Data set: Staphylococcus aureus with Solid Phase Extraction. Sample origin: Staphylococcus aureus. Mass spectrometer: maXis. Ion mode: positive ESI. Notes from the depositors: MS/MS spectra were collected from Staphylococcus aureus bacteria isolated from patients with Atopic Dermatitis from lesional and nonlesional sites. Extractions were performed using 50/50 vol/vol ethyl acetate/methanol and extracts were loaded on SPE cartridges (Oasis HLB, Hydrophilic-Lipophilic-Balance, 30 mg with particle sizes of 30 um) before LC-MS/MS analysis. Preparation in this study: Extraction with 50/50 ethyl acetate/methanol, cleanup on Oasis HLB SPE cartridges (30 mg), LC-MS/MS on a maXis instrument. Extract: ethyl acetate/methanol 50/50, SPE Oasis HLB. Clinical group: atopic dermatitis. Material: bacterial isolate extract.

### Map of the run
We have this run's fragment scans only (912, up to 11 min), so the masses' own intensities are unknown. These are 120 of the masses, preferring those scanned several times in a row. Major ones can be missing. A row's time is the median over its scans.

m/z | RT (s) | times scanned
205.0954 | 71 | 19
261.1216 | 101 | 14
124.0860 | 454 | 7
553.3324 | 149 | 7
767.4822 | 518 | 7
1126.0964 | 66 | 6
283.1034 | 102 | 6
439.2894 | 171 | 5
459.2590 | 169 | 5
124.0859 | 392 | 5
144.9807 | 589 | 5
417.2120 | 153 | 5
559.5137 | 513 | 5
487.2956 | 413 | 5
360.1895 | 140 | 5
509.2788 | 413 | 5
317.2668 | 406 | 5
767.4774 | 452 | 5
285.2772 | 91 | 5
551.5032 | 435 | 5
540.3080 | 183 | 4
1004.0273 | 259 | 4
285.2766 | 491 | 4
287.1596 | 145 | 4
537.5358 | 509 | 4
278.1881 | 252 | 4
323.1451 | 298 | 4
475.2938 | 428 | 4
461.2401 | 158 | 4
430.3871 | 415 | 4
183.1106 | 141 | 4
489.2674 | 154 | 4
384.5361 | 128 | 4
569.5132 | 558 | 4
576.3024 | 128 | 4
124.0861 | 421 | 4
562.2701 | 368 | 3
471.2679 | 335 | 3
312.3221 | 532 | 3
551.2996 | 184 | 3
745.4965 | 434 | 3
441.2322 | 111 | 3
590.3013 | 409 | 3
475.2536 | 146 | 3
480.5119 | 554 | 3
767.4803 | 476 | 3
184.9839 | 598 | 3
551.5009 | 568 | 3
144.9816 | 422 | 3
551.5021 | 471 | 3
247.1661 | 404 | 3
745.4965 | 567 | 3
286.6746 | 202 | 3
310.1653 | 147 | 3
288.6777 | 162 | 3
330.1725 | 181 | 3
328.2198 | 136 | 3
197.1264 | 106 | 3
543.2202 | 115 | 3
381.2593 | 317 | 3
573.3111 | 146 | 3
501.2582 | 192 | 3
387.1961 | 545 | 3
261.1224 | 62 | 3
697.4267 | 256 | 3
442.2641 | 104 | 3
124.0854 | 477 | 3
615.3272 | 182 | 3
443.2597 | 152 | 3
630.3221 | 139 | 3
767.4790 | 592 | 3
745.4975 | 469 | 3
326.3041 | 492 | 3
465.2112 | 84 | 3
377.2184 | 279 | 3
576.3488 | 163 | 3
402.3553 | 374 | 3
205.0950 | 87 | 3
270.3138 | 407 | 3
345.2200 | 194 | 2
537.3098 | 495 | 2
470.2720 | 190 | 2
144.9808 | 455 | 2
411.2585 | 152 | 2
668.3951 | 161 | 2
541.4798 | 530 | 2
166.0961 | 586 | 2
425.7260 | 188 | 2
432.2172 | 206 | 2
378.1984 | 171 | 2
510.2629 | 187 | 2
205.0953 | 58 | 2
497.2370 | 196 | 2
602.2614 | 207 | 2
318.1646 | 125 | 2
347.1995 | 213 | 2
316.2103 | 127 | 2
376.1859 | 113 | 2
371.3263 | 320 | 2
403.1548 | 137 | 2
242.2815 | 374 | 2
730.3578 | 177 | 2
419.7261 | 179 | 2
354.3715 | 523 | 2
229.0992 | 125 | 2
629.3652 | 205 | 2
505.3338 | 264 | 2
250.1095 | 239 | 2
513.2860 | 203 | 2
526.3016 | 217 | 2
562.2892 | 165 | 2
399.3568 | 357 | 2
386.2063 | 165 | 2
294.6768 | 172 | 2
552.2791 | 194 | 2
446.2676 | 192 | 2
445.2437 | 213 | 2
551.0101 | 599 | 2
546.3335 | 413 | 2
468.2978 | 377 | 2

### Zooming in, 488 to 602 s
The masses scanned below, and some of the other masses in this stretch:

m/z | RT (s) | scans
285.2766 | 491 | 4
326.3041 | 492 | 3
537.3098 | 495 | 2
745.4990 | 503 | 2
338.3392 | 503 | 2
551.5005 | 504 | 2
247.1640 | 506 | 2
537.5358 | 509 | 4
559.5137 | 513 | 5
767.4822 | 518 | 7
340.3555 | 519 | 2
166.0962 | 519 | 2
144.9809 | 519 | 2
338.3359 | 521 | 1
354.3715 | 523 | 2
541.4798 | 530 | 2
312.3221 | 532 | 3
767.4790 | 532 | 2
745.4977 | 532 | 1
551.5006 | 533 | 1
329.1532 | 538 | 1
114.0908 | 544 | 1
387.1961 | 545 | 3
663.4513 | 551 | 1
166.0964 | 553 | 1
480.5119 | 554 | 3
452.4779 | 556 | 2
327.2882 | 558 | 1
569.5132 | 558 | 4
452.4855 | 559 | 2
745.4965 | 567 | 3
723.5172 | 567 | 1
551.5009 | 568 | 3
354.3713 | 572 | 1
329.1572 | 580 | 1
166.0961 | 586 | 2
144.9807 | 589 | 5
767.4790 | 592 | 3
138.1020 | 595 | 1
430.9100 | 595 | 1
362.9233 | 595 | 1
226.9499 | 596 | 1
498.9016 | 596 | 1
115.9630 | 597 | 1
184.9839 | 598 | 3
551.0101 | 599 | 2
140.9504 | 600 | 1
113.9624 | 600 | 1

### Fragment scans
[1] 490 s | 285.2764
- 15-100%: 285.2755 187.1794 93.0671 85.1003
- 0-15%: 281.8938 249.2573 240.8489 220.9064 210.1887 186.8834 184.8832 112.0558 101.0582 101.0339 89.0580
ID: Ion formula C18H37O2+; adduct and structure open. A better scan would help confirm this.

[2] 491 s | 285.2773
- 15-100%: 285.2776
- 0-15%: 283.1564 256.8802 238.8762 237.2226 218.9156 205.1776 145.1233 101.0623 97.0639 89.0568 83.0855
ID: Ion formula probably C18H37O2+.

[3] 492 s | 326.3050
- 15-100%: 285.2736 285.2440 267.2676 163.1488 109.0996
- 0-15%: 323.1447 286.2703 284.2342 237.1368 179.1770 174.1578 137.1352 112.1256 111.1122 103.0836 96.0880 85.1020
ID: Ion formula probably C20H40NO2+.

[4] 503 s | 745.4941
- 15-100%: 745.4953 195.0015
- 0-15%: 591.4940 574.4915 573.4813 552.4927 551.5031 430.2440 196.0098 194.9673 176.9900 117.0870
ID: C38H75NaO10P+; most likely C38H75O10P as [M+Na]+. No structure assigned. Likely class: Glycerophospholipids.
Fragment ions: 745.4953: C38H75NaO10P+ (precursor); 195.0015: C3H9NaO6P+

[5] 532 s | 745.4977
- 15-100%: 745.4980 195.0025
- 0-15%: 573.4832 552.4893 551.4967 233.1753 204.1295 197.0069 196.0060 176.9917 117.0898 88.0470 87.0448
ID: C38H75NaO10P+; most likely C38H75O10P as [M+Na]+. No structure assigned.
Fragment ions: 745.4980: C38H75NaO10P+ (precursor); 176.9917: C3H7NaO5P+; 87.0448: C4H7O2+

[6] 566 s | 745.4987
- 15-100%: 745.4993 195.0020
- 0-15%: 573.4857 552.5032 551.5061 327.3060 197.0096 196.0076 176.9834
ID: C38H75NaO10P+; most likely C38H75O10P as [M+Na]+. No structure assigned. Likely class: Glycerophospholipids.
Fragment ions: 745.4993: C38H75NaO10P+ (precursor); 551.5061: C35H67O4+ loss of C3H8NaO6P; 195.0020: C3H9NaO6P+

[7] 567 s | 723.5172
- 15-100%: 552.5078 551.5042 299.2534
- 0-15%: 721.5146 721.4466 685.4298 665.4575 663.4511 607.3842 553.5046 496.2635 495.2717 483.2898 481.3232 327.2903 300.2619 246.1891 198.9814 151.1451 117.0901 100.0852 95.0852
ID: Appears at about the same time as scan 6, and the two masses fit one molecule, C38H75O10P, as [M+Na]+ there and [M+H]+ here. That would make the ion C38H76O10P+.
Fragment ions: 551.5042: C35H67O4+ loss of C3H9O6P; 481.3232: C24H50O7P+; 327.2903: C20H39O3+; 117.0901: C6H13O2+; 95.0852: C7H11+

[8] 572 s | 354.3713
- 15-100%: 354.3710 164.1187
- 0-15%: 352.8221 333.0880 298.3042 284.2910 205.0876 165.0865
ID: Ion formula C23H48NO+; adduct and structure open. A better scan would help confirm this.

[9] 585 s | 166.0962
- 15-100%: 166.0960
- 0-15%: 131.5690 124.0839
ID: Ion formula C8H12N3O+; adduct and structure open. A better scan would help confirm this.

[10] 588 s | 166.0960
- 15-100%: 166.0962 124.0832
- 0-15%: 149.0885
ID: Ion formula C8H12N3O+; adduct and structure open. A better scan would help confirm this.

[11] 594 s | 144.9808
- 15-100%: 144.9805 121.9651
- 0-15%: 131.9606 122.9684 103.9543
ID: Likely inorganic or metal-containing ion.

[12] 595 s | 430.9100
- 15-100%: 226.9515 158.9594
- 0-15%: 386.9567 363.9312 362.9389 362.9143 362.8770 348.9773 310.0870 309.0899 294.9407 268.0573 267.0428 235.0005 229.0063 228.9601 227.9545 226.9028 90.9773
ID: Likely salt cluster ion.

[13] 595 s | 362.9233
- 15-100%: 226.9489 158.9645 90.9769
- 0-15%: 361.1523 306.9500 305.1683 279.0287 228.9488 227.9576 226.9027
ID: Likely salt cluster ion.

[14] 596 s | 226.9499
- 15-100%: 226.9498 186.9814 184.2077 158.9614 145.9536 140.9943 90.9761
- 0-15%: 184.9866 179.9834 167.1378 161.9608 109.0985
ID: Likely salt cluster ion.

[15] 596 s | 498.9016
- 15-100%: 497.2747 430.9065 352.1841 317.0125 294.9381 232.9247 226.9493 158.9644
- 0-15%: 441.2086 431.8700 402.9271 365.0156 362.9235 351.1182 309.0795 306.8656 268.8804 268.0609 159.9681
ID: Likely salt cluster ion. A better scan would help confirm this.

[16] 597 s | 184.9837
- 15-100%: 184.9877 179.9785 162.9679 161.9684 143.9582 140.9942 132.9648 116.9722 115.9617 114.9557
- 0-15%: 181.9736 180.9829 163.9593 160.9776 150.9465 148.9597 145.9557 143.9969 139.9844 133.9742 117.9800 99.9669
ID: Likely inorganic or metal-containing ion.

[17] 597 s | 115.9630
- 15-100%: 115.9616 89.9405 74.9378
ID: Likely inorganic or metal-containing ion. A better scan would help confirm this.

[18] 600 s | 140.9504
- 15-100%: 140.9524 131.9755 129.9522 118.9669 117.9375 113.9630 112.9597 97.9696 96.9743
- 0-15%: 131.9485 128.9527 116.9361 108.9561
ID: Likely inorganic or metal-containing ion. A better scan would help confirm this.

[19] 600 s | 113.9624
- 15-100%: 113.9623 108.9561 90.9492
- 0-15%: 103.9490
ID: Probably not a sample metabolite as such: iron adduct ion, FeC2H4NO+. A better scan would help confirm this.

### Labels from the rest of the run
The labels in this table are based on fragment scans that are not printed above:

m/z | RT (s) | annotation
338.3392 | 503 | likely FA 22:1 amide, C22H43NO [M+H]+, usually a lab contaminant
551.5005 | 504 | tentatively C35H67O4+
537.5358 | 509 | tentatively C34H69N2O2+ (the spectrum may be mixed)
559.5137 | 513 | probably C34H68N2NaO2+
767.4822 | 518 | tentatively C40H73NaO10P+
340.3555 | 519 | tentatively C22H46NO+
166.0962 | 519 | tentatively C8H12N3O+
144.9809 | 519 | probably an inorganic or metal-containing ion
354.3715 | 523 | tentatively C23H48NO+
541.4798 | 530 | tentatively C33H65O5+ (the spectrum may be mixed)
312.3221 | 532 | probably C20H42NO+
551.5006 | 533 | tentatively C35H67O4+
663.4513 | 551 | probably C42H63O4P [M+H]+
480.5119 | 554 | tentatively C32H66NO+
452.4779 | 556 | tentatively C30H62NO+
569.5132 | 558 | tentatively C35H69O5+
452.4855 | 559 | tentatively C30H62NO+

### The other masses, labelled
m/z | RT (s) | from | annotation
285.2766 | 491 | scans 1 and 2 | probably C18H37O2+
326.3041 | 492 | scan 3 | tentatively C20H40NO2+
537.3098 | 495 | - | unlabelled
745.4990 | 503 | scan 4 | probably C38H75O10P [M+Na]+
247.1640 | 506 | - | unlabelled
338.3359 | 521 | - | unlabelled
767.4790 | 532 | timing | probably [M+2Na-H]+ of the molecule that gives 745.4977 (C38H75O10P)
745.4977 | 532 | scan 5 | probably C38H75O10P [M+Na]+
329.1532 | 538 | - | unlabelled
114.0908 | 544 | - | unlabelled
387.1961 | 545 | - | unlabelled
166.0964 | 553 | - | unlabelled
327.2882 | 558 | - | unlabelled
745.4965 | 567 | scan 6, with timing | probably [M+Na]+ of the molecule that gives 723.5172 (C38H75O10P)
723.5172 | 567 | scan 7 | probably C38H75O10P [M+H]+
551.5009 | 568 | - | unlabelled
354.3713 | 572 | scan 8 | probably C23H48NO+
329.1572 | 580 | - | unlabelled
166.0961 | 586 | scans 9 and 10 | probably C8H12N3O+
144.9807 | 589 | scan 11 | probably an inorganic or metal-containing ion
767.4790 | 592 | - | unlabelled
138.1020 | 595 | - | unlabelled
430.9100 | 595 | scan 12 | probably a salt cluster ion
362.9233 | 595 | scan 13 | probably a salt cluster ion
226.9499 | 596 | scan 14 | probably a salt cluster ion
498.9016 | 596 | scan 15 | probably a salt cluster ion
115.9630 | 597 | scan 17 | probably an inorganic or metal-containing ion
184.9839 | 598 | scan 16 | probably an inorganic or metal-containing ion
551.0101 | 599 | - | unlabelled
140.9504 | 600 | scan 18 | probably an inorganic or metal-containing ion
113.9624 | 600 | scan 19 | probably an iron adduct ion

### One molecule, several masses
- At 532 s, 2 masses probably come from one molecule, C38H75O10P: 745.4977 [M+Na]+ and 767.4790 [M+2Na-H]+.
- At 567 s, 2 masses probably come from one molecule, C38H75O10P: 723.5172 [M+H]+ and 745.4965 [M+Na]+.